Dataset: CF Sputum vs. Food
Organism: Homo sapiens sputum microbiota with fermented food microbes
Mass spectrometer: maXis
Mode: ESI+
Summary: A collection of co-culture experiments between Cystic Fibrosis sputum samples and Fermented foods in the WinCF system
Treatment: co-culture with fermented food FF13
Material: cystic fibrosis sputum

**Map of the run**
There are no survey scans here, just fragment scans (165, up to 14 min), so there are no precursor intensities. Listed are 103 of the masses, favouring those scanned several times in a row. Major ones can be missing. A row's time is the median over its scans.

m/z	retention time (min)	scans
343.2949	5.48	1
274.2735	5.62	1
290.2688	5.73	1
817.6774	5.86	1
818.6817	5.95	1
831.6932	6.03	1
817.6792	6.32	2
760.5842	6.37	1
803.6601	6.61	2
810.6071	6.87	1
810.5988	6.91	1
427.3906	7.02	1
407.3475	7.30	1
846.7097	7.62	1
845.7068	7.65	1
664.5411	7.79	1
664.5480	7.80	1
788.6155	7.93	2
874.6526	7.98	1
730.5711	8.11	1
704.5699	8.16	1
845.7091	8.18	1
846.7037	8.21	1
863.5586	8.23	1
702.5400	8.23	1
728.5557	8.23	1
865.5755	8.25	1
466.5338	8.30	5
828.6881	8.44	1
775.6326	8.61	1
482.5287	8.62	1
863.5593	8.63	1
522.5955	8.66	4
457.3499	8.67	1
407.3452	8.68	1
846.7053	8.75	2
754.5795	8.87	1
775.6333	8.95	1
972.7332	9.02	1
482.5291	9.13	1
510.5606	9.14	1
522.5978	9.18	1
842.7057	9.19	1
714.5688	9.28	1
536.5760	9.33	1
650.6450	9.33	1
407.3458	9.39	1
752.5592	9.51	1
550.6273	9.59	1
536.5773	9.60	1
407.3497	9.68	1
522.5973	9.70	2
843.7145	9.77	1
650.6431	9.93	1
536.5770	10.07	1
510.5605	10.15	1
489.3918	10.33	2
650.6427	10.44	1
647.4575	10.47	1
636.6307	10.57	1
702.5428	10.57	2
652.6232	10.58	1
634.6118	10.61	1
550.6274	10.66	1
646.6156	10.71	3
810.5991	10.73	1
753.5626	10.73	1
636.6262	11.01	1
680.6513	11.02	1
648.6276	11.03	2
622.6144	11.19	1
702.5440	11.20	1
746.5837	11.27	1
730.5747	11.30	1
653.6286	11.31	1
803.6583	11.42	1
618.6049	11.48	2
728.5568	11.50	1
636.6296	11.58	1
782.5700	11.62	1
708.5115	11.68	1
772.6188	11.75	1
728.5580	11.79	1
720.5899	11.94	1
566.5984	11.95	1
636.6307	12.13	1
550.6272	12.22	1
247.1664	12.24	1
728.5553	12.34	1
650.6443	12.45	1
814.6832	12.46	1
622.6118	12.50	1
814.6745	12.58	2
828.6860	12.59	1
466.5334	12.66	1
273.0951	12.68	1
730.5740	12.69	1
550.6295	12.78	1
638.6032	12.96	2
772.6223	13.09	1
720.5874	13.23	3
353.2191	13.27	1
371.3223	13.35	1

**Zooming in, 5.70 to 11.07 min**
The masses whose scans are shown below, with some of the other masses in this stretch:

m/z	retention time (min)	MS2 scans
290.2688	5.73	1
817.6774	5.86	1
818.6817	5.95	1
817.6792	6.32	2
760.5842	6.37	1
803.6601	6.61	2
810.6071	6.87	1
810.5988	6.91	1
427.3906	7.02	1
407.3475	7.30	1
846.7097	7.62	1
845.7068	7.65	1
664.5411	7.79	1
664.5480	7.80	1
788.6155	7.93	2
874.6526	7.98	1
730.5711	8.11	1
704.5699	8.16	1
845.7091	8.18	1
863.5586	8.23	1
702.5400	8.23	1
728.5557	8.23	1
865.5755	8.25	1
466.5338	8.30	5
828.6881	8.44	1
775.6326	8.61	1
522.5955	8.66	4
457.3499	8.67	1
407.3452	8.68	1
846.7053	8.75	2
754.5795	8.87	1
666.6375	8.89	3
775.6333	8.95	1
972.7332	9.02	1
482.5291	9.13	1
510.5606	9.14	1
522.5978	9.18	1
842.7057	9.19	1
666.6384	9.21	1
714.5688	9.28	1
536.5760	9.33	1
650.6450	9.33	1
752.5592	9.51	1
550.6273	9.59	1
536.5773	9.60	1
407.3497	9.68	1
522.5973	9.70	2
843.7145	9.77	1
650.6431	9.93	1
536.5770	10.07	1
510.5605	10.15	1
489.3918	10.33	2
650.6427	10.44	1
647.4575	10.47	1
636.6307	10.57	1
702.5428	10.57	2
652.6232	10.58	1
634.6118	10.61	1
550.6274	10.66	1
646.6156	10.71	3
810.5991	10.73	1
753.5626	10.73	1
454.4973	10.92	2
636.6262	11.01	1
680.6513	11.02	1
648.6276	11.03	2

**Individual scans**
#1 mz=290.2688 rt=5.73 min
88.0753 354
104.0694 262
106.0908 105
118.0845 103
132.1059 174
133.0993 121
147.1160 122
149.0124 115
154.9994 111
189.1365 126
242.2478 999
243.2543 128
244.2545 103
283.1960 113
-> Composition C16H36NO3+; not identified further.

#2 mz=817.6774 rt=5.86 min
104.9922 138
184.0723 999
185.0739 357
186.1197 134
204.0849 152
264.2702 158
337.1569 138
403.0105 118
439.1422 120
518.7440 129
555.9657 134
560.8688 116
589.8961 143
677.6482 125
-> Best ion formula, uncertain: C46H94N2O7P+.

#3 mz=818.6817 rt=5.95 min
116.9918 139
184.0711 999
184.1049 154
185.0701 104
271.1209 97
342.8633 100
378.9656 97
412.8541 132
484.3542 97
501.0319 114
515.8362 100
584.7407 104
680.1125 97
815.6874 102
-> Best ion formula, uncertain: C46H94N2O7P+. The selected precursor is its M+1 isotope peak.

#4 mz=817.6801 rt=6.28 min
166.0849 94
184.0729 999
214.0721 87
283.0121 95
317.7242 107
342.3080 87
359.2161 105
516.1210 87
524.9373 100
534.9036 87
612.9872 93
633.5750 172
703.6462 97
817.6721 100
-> Probably PC O-38:2, C46H90NO7P, as [M+NH4]+. Estimated probability 0.74.

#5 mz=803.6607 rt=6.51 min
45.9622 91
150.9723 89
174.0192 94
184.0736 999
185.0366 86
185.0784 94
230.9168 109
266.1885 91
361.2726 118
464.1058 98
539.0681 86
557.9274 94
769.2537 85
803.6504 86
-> Tentatively the lipid SM 40:0;O4 (C45H93N2O8P, [M+H-H2O]+). This scan alone may not settle the call. Estimated probability 0.66.
Assigned peaks:
185.0366: C8H10O3P+
266.1885: C12H29NO3P+
361.2726: C23H37O3+

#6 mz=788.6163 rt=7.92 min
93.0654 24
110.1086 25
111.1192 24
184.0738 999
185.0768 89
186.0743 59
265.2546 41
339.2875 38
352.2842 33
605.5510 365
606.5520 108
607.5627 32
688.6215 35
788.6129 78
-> Level 3: PC 36:1 | C44H86NO8P | [M+H]+. Sum composition; the individual chains are not resolved.
Assigned peaks:
605.5510: C39H73O4+
788.6129: C44H87NO8P+ precursor

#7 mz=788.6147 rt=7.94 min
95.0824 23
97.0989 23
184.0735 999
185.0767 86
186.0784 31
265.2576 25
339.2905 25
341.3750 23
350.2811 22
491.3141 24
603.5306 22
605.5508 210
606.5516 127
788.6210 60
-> PC 36:1, C44H86NO8P, [M+H]+; phosphatidylcholine by its class-specific fragments. Sum composition; the individual chains are not resolved.
Assigned peaks:
605.5508: C39H73O4+
788.6210: C44H87NO8P+ precursor

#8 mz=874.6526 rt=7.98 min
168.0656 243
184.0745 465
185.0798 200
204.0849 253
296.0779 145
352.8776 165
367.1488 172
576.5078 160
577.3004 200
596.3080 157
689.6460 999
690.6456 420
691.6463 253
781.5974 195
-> Fragments are those of a phosphatidylserine. Mass fits PS 42:1, C48H92NO10P, as [M+H]+.
Assigned peaks:
168.0656: C8H10NO3+
296.0779: C13H14NO7+
689.6460: C45H85O4+
781.5974: C42H86O10P+

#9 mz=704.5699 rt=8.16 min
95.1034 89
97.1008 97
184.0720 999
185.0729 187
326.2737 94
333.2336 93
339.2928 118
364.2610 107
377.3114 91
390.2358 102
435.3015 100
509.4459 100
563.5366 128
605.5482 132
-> Tentatively the lipid SM 33:2;O2 (C38H75N2O6P, [M+NH4]+). Estimated probability 0.58.
Assigned peaks:
97.1008: C7H13+
509.4459: C27H62N2O4P+

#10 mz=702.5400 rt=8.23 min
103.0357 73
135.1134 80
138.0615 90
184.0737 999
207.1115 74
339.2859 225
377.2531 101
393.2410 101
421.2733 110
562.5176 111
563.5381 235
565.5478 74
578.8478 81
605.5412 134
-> The ion is best explained as C39H77NO7P+.
Assigned peaks:
393.2410: C19H38O6P+
421.2733: C21H42O6P+
562.5176: C36H68NO3+
563.5381: C37H71O3+
605.5412: C38H71NO4+•

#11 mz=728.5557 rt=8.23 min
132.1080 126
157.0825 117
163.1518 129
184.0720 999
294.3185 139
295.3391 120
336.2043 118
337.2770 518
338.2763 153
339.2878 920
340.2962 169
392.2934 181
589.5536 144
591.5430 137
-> Best ion formula, uncertain: C41H79NO7P+.

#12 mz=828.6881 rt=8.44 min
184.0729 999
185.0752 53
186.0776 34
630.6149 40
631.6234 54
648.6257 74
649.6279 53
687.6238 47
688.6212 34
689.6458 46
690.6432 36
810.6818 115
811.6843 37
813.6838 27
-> Level 3: PC O-40:2 | C48H94NO7P | [M+H]+.
Assigned peaks:
649.6279: C46H81O+
689.6458: C45H85O4+

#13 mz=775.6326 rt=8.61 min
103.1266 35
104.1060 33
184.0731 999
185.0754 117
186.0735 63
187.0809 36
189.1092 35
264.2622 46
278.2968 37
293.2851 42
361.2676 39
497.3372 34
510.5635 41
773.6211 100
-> Likely formula C43H87N2O7P ([M+H]+, ion C43H88N2O7P+). Estimated probability 0.74.
Assigned peaks:
293.2851: C20H37O+
510.5635: C34H72NO+

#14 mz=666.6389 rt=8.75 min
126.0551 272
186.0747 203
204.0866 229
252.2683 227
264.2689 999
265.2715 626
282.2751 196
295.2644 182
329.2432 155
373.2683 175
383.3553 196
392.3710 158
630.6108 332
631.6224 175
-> Tentatively the lipid Cer 42:1;O3 (C42H83NO4, [M+H]+). Some main peaks are unassigned, so the spectrum may be mixed.

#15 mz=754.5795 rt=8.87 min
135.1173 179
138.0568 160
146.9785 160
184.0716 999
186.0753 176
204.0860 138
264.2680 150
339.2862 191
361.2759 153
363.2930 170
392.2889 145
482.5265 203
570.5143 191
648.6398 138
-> By mass alone: 135.1173 C10H15+.

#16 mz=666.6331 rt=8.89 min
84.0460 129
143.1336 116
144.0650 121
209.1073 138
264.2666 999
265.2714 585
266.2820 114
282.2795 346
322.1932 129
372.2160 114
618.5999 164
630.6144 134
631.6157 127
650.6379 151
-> Mass differences fit 2 H2O to 630.6144. By mass alone: 144.0650 C6H10NO3+.

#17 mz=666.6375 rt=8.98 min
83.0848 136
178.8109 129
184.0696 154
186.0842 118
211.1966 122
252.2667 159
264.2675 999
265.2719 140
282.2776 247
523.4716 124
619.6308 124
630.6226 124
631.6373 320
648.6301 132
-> Best ion formula, uncertain: C42H84NO4+.

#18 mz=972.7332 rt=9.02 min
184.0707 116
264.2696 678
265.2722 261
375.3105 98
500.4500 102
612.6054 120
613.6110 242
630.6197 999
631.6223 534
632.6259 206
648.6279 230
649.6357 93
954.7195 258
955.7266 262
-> Likely formula C54H101NO13 ([M+H]+, ion C54H102NO13+). Estimated probability 0.92.
Assigned peaks:
375.3105: C21H43O5+
613.6110: C39H81O4+
630.6197: C42H80NO2+
648.6279: C42H82NO3+

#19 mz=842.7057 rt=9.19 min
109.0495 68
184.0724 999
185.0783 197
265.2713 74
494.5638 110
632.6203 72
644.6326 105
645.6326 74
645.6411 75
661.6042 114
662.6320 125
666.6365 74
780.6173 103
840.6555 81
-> By mass alone: 109.0495 C3H9O4+.

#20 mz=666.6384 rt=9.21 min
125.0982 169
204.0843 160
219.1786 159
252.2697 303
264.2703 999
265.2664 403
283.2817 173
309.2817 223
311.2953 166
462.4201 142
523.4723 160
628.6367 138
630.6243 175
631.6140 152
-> Probably Cer 42:1;O3, C42H83NO4, as [M+H]+.

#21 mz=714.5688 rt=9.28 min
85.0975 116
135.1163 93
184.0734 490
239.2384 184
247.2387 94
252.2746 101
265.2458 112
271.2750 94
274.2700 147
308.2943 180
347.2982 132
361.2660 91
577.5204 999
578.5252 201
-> By mass alone: 135.1163 C10H15+.

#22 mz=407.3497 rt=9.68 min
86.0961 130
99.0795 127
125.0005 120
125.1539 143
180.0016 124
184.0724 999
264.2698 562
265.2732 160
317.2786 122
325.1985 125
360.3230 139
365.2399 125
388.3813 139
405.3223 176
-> By mass alone: 86.0961 C5H12N+.

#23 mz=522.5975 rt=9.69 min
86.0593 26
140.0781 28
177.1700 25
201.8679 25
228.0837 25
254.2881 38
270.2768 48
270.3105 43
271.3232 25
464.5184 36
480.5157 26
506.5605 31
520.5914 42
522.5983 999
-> Best ion formula, uncertain: C36H76N+.

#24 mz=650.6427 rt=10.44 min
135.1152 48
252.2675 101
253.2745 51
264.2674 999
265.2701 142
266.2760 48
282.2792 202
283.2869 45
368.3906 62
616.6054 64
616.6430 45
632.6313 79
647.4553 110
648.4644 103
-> ceramide; Cer 18:1;O2/24:0; C42H83NO3; [M+H]+.
Assigned peaks:
282.2792: C18H36NO+
368.3906: C24H50NO+
616.6054: C41H78NO2+

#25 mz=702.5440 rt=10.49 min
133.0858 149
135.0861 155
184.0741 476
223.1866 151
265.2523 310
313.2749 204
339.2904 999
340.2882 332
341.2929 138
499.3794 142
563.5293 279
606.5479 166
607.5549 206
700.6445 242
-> Best ion formula, uncertain: C39H77NO7P+. Estimated probability 0.83. Likely class: Glycerophospholipids.
Assigned peaks:
265.2523: C18H33O+
313.2749: C19H37O3+
339.2904: C21H39O3+
606.5479: C38H72NO4+

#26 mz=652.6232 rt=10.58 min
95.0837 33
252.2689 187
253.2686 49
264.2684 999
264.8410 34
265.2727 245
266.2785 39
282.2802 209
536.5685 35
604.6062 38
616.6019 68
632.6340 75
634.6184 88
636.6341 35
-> Likely formula C41H81NO4 ([M+H]+, ion C41H82NO4+). Estimated probability 0.91.
Assigned peaks:
252.2689: C17H34N+
282.2802: C18H36NO+
616.6019: C41H78NO2+

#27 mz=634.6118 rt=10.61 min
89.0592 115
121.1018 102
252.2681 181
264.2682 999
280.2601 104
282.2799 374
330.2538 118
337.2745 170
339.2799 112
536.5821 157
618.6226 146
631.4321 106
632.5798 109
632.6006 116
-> Comes out with scan 26, and the two masses fit one molecule, C41H81NO4, as [M+H]+ there and [M+H-H2O]+ here. From this scan alone: The fragments point to ceramide: Cer 18:1;O2/23:1, C41H79NO3, [M+H]+.
Assigned peaks:
121.1018: C9H13+
252.2681: C17H34N+
282.2799: C18H36NO+
337.2745: C21H37O3+

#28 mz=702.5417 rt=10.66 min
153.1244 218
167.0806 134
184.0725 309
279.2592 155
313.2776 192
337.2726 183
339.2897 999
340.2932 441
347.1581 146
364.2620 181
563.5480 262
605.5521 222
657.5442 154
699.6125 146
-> Likely formula C39H76NO7P ([M+H]+, ion C39H77NO7P+).

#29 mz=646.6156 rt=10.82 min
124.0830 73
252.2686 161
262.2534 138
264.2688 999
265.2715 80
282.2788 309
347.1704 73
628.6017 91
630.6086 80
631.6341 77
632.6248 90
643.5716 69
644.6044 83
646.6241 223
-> ceramide; Cer 18:1;O2/24:2; C42H79NO3; [M+H]+.
Assigned peaks:
252.2686: C17H34N+
262.2534: C18H32N+
282.2788: C18H36NO+
628.6017: C42H78NO2+

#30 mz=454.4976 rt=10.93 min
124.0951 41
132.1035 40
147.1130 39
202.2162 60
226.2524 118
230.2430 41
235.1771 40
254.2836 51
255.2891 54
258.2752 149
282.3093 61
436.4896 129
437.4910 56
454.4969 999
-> Best ion formula, uncertain: C30H64NO+.

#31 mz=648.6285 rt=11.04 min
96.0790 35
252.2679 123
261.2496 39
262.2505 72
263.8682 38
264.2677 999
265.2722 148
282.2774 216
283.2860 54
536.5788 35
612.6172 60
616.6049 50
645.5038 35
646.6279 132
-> Fragments are those of a ceramide. Mass fits Cer 18:1;O2/24:1, C42H81NO3, as [M+H]+. Double-bond positions are not determined.
Assigned peaks:
252.2679: C17H34N+
616.6049: C41H78NO2+

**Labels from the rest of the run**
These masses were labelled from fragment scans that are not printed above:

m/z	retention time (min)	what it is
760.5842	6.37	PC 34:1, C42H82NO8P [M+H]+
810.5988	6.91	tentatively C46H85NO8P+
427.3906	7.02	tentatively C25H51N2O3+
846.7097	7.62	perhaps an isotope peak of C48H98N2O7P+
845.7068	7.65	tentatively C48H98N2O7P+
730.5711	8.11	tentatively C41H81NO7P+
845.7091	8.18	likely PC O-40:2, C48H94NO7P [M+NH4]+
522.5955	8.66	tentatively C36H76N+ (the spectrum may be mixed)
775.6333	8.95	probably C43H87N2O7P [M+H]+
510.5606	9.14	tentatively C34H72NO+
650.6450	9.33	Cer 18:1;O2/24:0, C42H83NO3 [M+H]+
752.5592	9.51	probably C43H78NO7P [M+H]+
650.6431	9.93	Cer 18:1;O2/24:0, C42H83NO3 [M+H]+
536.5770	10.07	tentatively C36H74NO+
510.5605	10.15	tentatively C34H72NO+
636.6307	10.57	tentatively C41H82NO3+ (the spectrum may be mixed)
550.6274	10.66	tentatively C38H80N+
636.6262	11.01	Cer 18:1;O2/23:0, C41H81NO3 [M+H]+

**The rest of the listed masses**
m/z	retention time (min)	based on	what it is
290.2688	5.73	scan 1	probably C16H36NO3+
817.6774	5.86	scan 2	tentatively C46H94N2O7P+
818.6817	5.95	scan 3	perhaps an isotope peak of C46H94N2O7P+
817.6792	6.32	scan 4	likely PC O-38:2, C46H90NO7P [M+NH4]+
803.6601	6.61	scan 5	tentatively SM 40:0;O4, C45H93N2O8P [M+H-H2O]+
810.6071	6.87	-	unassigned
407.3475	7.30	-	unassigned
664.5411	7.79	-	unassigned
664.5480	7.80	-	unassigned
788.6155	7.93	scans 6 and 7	PC 36:1, C44H86NO8P [M+H]+
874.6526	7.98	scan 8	PS 42:1, C48H92NO10P [M+H]+
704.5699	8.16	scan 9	tentatively SM 33:2;O2, C38H75N2O6P [M+NH4]+
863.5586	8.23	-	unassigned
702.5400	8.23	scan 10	C39H77NO7P+
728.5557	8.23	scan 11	tentatively C41H79NO7P+
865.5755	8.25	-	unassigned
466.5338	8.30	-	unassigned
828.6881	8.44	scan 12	PC O-40:2, C48H94NO7P [M+H]+
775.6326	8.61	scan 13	probably C43H87N2O7P [M+H]+
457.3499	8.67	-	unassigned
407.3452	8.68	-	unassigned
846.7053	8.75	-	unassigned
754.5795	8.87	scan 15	unassigned
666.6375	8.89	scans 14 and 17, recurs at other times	tentatively Cer 42:1;O3, C42H83NO4 [M+H]+ (the spectrum may be mixed) (perhaps background, or a peak's tail)
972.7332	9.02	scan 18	probably C54H101NO13 [M+H]+
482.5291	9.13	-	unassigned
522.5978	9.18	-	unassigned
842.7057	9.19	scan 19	unassigned
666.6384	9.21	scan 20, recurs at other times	likely Cer 42:1;O3, C42H83NO4 [M+H]+ (perhaps background, or a peak's tail)
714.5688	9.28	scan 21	unassigned
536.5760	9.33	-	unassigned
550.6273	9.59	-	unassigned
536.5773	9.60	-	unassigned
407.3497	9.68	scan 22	unassigned
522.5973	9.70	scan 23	tentatively C36H76N+
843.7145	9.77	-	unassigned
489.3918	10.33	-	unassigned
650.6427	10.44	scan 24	Cer 18:1;O2/24:0, C42H83NO3 [M+H]+
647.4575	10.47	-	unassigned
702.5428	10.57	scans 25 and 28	probably C39H76NO7P [M+H]+
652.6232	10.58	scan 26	probably C41H81NO4 [M+H]+
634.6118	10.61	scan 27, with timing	Cer 18:1;O2/23:1, C41H79NO3 [M+H]+, though it may just be [M+H-H2O]+ of the molecule that gives 652.6232 (C41H81NO4)
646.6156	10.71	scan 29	Cer 18:1;O2/24:2, C42H79NO3 [M+H]+
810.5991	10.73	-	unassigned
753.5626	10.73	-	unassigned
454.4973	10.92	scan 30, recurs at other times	tentatively C30H64NO+ (perhaps background, or a peak's tail)
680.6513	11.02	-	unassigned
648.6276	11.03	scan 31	Cer 18:1;O2/24:1, C42H81NO3 [M+H]+